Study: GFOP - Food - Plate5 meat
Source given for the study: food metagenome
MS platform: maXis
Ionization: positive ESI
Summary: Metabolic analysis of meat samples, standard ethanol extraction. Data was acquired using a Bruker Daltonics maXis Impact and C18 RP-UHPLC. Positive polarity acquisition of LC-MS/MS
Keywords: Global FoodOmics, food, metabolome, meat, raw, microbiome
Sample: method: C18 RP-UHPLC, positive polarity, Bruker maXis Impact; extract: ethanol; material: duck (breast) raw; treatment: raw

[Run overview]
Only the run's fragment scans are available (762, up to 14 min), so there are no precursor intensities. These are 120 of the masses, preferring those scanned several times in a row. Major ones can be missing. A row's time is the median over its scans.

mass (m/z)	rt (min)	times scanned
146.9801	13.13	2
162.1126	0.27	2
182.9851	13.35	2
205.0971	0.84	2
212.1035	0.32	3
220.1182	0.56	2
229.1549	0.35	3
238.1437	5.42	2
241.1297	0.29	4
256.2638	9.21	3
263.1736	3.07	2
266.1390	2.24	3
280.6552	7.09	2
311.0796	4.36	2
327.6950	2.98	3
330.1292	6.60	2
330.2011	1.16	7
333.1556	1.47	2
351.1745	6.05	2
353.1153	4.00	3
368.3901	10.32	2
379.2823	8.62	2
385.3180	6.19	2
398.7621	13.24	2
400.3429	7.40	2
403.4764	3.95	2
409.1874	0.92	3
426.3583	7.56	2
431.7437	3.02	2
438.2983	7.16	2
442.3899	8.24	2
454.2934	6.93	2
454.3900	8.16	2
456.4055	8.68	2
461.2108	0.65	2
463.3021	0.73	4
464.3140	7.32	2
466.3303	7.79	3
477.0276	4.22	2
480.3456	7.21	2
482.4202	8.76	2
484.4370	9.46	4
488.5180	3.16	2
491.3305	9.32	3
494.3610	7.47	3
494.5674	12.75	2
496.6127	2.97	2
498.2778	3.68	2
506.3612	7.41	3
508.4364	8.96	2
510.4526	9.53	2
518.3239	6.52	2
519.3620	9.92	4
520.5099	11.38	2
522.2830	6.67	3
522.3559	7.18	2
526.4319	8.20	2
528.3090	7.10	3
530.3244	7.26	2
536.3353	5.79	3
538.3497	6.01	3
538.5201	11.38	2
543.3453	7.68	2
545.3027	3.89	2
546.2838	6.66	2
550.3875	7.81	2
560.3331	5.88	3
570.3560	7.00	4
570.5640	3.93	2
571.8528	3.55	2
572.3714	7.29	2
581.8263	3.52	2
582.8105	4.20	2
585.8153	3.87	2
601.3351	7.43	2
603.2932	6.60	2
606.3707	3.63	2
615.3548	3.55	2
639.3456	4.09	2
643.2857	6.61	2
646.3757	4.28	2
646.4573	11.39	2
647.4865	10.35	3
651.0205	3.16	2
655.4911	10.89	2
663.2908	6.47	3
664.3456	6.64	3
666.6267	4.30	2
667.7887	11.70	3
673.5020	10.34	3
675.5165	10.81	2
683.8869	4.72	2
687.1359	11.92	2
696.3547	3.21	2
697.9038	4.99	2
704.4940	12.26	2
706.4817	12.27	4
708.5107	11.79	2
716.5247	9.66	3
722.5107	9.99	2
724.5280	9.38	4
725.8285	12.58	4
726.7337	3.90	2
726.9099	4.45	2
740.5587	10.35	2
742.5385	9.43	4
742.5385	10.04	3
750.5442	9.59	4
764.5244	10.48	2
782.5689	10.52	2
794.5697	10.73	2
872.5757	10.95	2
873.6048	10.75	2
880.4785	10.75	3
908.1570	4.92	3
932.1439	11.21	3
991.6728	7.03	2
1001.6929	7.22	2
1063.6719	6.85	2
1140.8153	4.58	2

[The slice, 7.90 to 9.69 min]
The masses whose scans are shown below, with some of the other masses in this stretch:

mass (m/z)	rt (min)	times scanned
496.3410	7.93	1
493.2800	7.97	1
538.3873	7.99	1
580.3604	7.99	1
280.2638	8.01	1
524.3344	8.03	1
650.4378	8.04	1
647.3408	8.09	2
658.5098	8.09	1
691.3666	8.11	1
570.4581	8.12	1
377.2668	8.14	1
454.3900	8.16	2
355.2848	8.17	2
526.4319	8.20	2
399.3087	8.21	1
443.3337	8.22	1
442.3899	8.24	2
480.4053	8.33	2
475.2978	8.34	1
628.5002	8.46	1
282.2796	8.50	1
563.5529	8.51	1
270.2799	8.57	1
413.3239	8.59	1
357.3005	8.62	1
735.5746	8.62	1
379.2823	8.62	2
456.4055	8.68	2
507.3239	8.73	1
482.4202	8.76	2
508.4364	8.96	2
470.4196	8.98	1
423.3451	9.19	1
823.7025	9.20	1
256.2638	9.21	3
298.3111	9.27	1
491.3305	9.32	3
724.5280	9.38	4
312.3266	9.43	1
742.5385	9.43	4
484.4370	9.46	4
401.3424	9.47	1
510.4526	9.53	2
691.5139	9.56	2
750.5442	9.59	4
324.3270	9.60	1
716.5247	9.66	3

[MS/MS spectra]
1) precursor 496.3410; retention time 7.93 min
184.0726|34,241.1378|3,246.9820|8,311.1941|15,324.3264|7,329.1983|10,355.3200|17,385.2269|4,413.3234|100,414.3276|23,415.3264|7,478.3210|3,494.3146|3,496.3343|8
Tentative composition C24H51NO7P+.

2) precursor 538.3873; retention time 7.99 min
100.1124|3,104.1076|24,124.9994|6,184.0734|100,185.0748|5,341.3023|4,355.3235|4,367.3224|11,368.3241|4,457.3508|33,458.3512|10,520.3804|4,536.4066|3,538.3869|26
Level 3: LPC 19:0 | C27H56NO7P | [M+H]+.
Peaks: 104.1076 C5H14NO+ | 124.9994 C2H6O4P+ | 184.0734 C5H15NO4P+ | 367.3224 C26H41N+• | 538.3869 C27H57NO7P+ (precursor)

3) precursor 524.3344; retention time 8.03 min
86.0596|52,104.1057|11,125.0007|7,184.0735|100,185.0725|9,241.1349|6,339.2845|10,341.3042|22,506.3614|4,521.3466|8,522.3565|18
Probably PC 17:0, C25H50NO8P, as [M+H]+.
Peaks: 86.0596 C4H8NO+ | 125.0007 C2H6O4P+ | 184.0735 C5H15NO4P+ | 341.3042 C21H41O3+

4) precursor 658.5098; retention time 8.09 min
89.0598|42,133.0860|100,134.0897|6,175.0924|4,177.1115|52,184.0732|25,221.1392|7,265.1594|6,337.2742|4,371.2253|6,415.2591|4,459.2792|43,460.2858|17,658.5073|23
Likely formula C33H68O11 ([M+NH4]+, ion C33H72NO11+). Likely class: Organooxygen compounds.
Peaks: 89.0598 C4H9O2+ | 133.0860 C6H13O3+ | 177.1115 C8H17O4+ | 221.1392 C10H21O5+ | 265.1594 C19H21O+ | 459.2792 C20H43O11+ | 658.5073 C33H72NO11+ (precursor)
Candidates for C33H68O11 [M+NH4]+, with the chance of each: 0.13 CCCCCCCCCCCC(C)OCCOCCOCCOCCOCCOCCOCCOCCOCCOCCO | 0.11 C13-Alcohol-10-ethoxylate, CCCCCCCCCCCCCOCCOCCOCCOCCOCCOCCOCCOCCOCCOCCO | 0.76 not listed

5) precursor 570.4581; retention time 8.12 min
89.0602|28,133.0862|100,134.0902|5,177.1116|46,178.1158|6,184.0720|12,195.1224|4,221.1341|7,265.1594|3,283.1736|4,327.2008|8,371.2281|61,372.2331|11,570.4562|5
Likely formula C29H60O9 ([M+NH4]+, ion C29H64NO9+). Likely class: Organooxygen compounds.
Peaks: 89.0602 C4H9O2+ | 133.0862 C6H13O3+ | 177.1116 C8H17O4+ | 195.1224 C8H19O5+ | 327.2008 C14H31O8+ | 371.2281 C16H35O9+ | 570.4562 C29H64NO9+ (precursor)
Candidates for C29H60O9 [M+NH4]+, with the chance of each: 0.27 CCCCCCCCCCCC(C)OCCOCCOCCOCCOCCOCCOCCOCCO | 0.18 CCCCCCCCCCCCCOCCOCCOCCOCCOCCOCCOCCOCCO | 0.55 not listed

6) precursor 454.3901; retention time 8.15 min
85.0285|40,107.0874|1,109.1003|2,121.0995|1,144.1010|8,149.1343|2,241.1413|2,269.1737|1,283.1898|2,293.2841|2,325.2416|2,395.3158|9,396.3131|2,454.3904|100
[M+H]+ of CAR 20:1, C27H51NO4 (rule-based lipid annotation).
Peaks: 85.0285 C4H5O2+ | 144.1010 C7H14NO2+ | 283.1898 C16H27O4+ | 293.2841 C20H37O+ | 395.3158 C24H43O4+ | 454.3904 C27H52NO4+ (precursor)

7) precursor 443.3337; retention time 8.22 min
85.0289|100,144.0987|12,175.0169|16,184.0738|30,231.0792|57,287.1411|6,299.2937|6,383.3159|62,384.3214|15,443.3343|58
Tentative composition C23H48NaO6+. This ion alone may not settle the call.
Peaks: 85.0289 C4H5O2+ | 299.2937 C19H39O2+ | 383.3159 C23H43O4+ | 443.3343 C23H48NaO6+ (precursor)

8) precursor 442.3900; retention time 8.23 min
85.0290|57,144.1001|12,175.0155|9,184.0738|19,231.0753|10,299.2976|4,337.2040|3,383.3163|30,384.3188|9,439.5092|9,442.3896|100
Precursor loses C3H9N to 383.3163. By mass alone: 85.0290 C4H5O2+.

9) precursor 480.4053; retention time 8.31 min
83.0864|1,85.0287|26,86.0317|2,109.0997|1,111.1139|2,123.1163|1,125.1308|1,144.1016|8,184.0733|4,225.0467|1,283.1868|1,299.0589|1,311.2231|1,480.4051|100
Ion formula C29H54NO4+; adduct and structure open. Likely class: Fatty Acyls.
Peaks: 83.0864 C6H11+ | 85.0287 C4H5O2+ | 123.1163 C9H15+ | 144.1016 C7H14NO2+ | 480.4051 C29H54NO4+ (precursor)

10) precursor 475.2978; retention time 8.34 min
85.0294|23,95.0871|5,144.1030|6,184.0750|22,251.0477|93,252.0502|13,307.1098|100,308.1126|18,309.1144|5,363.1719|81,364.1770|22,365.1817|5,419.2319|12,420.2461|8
Likely formula C28H43O4P ([M+H]+, ion C28H44O4P+). Likely class: Organic phosphoric acids and derivatives.
Peaks: 251.0477 C12H12O4P+ | 307.1098 C16H20O4P+ | 363.1719 C20H28O4P+

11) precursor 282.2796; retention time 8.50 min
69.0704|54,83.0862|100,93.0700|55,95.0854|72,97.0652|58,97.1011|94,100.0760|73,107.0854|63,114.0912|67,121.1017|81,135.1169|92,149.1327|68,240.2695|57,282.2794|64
Tentatively the lipid FA 18:1 amide (C18H35NO, [M+H]+).
Peaks: 69.0704 C5H9+ | 83.0862 C6H11+ | 93.0700 C7H9+ | 95.0854 C7H11+ | 97.0652 C6H9O+ | 97.1011 C7H13+ | 100.0760 C5H10NO+ | 107.0854 C8H11+ | 114.0912 C6H12NO+ | 121.1017 C9H13+ | 135.1169 C10H15+ | 149.1327 C11H17+ | 240.2695 C16H34N+ | 282.2794 C18H36NO+ (precursor)

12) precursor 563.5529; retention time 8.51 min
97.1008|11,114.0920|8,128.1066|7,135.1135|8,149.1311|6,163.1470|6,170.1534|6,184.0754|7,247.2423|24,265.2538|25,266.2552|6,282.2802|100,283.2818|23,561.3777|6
Elutes with scan 11, and together they fit one molecule, C18H35NO, as [M+H]+ there and [2M+H]+ here. That would make the ion C36H71N2O2+.
Peaks: 97.1008 C7H13+ | 114.0920 C6H12NO+ | 128.1066 C7H14NO+ | 135.1135 C5H15N2O2+ | 170.1534 C10H20NO+ | 247.2423 C18H31+ | 282.2802 C18H36NO+

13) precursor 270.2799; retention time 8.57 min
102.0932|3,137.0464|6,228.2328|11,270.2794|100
Ion formula C17H36NO+; adduct and structure open.
Peaks: 228.2328 C14H30NO+ | 270.2794 C17H36NO+ (precursor)
Candidates for C17H35NO [M+H]+, with the chance of each: 0.23 N-(propan-2-yl)tetradecanamide, CCCCCCCCCCCCCC(=O)NC(C)C | 0.16 Capsi-amide, CC(=O)NCCCCCCCCCCCCC(C)C | 0.07 12-methyl-N-propan-2-yltridecanamide, CC(C)CCCCCCCCCCC(=O)NC(C)C | 0.54 not listed

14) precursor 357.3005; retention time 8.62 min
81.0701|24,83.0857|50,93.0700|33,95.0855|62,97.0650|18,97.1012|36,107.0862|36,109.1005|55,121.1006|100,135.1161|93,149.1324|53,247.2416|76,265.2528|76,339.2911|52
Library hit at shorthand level: MG 18:1 | C21H40O4 | [M+H]+. (monoacylglycerol).
Peaks: 81.0701 C6H9+ | 83.0857 C6H11+ | 93.0700 C7H9+ | 95.0855 C7H11+ | 97.0650 C6H9O+ | 97.1012 C7H13+ | 107.0862 C8H11+ | 109.1005 C8H13+ | 121.1006 C9H13+ | 135.1161 C10H15+ | 149.1324 C11H17+ | 247.2416 C18H31+ | 265.2528 C18H33O+

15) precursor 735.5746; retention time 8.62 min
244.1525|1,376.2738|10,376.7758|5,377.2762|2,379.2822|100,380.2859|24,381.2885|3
Elutes with scan 14, and the two masses fit one molecule, C21H40O4, as [M+H]+ there and [2M+Na]+ here. That would make the ion C42H80NaO8+.
Peaks: 379.2822 C21H40NaO4+

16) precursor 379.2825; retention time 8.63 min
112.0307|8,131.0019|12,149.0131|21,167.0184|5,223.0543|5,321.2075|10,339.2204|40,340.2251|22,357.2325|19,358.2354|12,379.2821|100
Appears at about the same time as scan 14, and together they fit one molecule, C21H40O4, as [M+H]+ there and [M+Na]+ here. The ion is then C21H40NaO4+.

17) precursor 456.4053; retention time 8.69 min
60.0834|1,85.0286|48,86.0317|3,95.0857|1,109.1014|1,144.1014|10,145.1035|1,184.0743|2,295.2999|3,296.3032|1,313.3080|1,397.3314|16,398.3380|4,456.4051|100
[M+H]+ of CAR 20:0, C27H53NO4 (rule-based lipid annotation). Branching and the place of the chain on the backbone are not determined.
Peaks: 85.0286 C4H5O2+ | 144.1014 C7H14NO2+ | 295.2999 C20H39O+ | 397.3314 C24H45O4+ | 456.4051 C27H54NO4+ (precursor)

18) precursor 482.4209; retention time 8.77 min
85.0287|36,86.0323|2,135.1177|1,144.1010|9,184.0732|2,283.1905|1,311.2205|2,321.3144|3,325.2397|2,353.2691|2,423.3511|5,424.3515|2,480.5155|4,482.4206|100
Formula candidates: C29H56NO4+, score 0.51. If C29H56NO4+: peaks explained: 353.2691 C21H37O4+, 321.3144 C22H41O+, 311.2205 C18H31O4+, 283.1905 C16H27O4+, 144.1010 C7H14NO2+, 85.0287 C4H5O2+.

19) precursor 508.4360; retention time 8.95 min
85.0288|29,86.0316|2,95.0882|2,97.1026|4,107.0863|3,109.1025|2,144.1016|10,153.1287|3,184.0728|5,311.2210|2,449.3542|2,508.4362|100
Ion formula C31H58NO4+; adduct and structure open.
Peaks: 85.0288 C4H5O2+ | 107.0863 C8H11+ | 144.1016 C7H14NO2+ | 311.2210 C18H31O4+ | 508.4362 C31H58NO4+ (precursor)

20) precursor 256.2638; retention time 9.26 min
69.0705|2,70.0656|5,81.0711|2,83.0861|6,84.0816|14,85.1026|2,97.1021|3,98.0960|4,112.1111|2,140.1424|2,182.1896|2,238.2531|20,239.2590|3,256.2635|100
Likely formula C16H33NO ([M+H]+, ion C16H34NO+).
Peaks: 69.0705 C5H9+ | 70.0656 C4H8N+ | 83.0861 C6H11+ | 84.0816 C5H10N+ | 97.1021 C7H13+ | 98.0960 C6H12N+ | 112.1111 C7H14N+ | 140.1424 C9H18N+ | 182.1896 C12H24N+ | 238.2531 C16H32N+ | 256.2635 C16H34NO+ (precursor)

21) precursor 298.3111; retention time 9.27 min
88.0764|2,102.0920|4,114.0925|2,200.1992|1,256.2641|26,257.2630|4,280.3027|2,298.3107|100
Likely formula C19H39NO ([M+H]+, ion C19H40NO+). Likely class: Fatty Acyls.
Peaks: 88.0764 C4H10NO+ | 102.0920 C5H12NO+ | 256.2641 C16H34NO+ | 298.3107 C19H40NO+ (precursor)
Candidates for C19H39NO [M+H]+, with the chance of each: 0.15 Hexadecanoic acid propylamide, CCCCCCCCCCCCCCCC(=O)NCCC | 0.09 Palmitoylisopropylamide, CCCCCCCCCCCCCCCC(=O)NC(C)C | 0.76 not listed

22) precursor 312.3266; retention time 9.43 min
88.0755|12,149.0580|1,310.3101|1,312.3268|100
Ion formula C20H42NO+; adduct and structure open.
Peaks: 88.0755 C4H10NO+ | 312.3268 C20H42NO+ (precursor)

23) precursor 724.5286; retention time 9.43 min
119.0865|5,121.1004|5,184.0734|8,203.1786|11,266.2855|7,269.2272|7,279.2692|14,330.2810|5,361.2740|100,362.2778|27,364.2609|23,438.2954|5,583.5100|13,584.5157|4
Ion formula C41H75NO7P+; adduct and structure open.
Peaks: 119.0865 C9H11+ | 121.1004 C9H13+ | 184.0734 C5H15NO4P+ | 203.1786 C15H23+ | 269.2272 C20H29+ | 279.2692 C19H35O+ | 361.2740 C23H37O3+ | 364.2609 C18H39NO4P+ | 583.5100 C39H67O3+

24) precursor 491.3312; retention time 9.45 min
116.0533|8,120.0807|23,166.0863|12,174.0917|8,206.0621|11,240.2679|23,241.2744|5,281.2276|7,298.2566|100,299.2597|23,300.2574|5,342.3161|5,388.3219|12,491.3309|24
Likely formula C28H46N2O3S ([M+H]+, ion C28H47N2O3S+). Likely class: Carboxylic acids and derivatives.
Peaks: 116.0533 C5H10NS+ | 120.0807 C8H10N+ | 166.0863 C9H12NO2+ | 174.0917 C11H12NO+ | 240.2679 C16H34N+ | 298.2566 C18H36NS+ | 342.3161 C24H40N+ | 388.3219 C25H42NO2+ | 491.3309 C28H47N2O3S+ (precursor)
Candidates for C28H46N2O3S [M+H]+, with the chance of each: 0.19 CCCCCCCCCCCCCCCC1NC(C(=O)NC(Cc2ccccc2)C(=O)O)CS1 (in silico) | 0.81 not listed

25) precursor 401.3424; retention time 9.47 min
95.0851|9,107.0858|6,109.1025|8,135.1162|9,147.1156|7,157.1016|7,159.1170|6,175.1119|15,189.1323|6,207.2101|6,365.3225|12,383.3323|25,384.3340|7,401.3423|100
Ion formula C27H45O2+; adduct and structure open.

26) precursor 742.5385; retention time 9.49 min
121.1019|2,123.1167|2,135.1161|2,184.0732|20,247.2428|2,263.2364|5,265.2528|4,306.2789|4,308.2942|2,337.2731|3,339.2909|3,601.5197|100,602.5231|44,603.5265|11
Ion formula C41H77NO8P+; adduct and structure open. Likely class: Glycerophospholipids.
Peaks: 184.0732 C5H15NO4P+ | 263.2364 C18H31O+ | 265.2528 C18H33O+ | 306.2789 C20H36NO+ | 601.5197 C39H69O4+

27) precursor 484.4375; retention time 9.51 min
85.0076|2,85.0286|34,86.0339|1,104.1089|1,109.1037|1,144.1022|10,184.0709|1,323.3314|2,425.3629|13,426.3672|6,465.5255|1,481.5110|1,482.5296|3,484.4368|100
acylcarnitine; CAR 22:0; C29H57NO4; [M+H]+.
Peaks: 85.0286 C4H5O2+ | 144.1022 C7H14NO2+ | 323.3314 C22H43O+ | 425.3629 C26H49O4+ | 484.4368 C29H58NO4+ (precursor)

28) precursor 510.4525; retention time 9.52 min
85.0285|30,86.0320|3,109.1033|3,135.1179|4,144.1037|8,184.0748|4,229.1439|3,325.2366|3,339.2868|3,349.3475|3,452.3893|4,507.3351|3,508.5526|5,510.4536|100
Formula candidates: C31H60NO4+, score 0.40. By mass alone: 85.0285 C4H5O2+.

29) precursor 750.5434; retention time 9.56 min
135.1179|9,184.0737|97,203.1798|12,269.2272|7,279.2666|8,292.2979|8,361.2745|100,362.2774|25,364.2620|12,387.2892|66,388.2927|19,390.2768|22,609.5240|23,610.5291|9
Ion formula C43H77NO7P+; adduct and structure open. Likely class: Glycerophospholipids.
Peaks: 184.0737 C5H15NO4P+ | 203.1798 C15H23+ | 269.2272 C20H29+ | 361.2745 C23H37O3+ | 387.2892 C25H39O3+ | 390.2768 C20H41NO4P+ | 609.5240 C41H69O3+

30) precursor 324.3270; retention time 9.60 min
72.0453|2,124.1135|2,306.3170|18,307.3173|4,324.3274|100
Likely formula C21H41NO ([M+H]+, ion C21H42NO+).

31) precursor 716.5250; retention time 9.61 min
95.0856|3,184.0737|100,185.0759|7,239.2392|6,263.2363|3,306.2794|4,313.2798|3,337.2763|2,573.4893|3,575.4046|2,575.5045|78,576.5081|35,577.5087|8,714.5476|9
Ion formula C39H75NO8P+; adduct and structure open.
Peaks: 184.0737 C5H15NO4P+ | 306.2794 C20H36NO+ | 575.5045 C37H67O4+

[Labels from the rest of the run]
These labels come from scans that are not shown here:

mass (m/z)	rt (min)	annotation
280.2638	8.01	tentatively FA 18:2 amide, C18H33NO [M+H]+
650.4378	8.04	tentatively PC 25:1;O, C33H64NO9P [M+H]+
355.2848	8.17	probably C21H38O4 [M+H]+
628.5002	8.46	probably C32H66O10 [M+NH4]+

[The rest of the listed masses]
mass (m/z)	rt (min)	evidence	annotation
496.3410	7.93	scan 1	tentatively C24H51NO7P+
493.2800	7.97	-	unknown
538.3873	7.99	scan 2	LPC 19:0, C27H56NO7P [M+H]+
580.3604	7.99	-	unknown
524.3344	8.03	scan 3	likely PC 17:0, C25H50NO8P [M+H]+
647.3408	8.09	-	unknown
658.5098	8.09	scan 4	probably C33H68O11 [M+NH4]+
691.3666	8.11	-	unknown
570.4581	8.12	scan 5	probably C29H60O9 [M+NH4]+
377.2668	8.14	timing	probably [M+Na]+ of the molecule that gives 355.2848 (C21H38O4)
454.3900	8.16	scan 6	CAR 20:1, C27H51NO4 [M+H]+
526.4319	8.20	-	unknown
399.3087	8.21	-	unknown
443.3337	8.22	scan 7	tentatively C23H48NaO6+
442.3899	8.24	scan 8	unknown
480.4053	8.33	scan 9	C29H54NO4+
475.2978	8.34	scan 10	probably C28H43O4P [M+H]+
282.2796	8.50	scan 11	tentatively FA 18:1 amide, C18H35NO [M+H]+, usually a lab contaminant
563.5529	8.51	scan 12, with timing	probably [2M+H]+ of the molecule that gives 282.2796 (tentatively FA 18:1 amide), usually a lab contaminant
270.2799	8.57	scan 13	C17H36NO+
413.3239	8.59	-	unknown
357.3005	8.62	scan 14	putatively MG 18:1, C21H40O4 [M+H]+
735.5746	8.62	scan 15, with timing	probably [2M+Na]+ of the molecule that gives 357.3005 (putatively MG 18:1)
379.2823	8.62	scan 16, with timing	probably [M+Na]+ of the molecule that gives 357.3005 (putatively MG 18:1)
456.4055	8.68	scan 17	CAR 20:0, C27H53NO4 [M+H]+
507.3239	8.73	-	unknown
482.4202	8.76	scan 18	unknown
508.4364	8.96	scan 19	C31H58NO4+
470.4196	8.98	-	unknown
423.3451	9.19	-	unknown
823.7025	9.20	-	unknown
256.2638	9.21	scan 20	probably C16H33NO [M+H]+
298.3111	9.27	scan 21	probably C19H39NO [M+H]+
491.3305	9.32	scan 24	probably C28H46N2O3S [M+H]+
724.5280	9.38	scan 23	C41H75NO7P+
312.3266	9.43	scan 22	C20H42NO+
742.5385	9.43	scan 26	C41H77NO8P+
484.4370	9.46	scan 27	CAR 22:0, C29H57NO4 [M+H]+
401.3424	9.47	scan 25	probably C27H45O2+
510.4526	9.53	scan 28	unknown
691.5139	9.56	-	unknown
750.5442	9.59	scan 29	C43H77NO7P+
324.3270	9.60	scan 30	probably C21H41NO [M+H]+
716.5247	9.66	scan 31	C39H75NO8P+

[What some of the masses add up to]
- At 8.17 min, 2 masses probably come from one molecule, C21H38O4: 355.2848 [M+H]+ and 377.2668 [M+Na]+.
- At 8.50 min, 2 masses probably come from one molecule, tentatively FA 18:1 amide (C18H35NO), usually a lab contaminant: 282.2796 [M+H]+ and 563.5529 [2M+H]+.
- At 8.62 min, 3 masses probably come from one molecule, putatively MG 18:1 (C21H40O4): 357.3005 [M+H]+, 379.2823 [M+Na]+ and 735.5746 [2M+Na]+.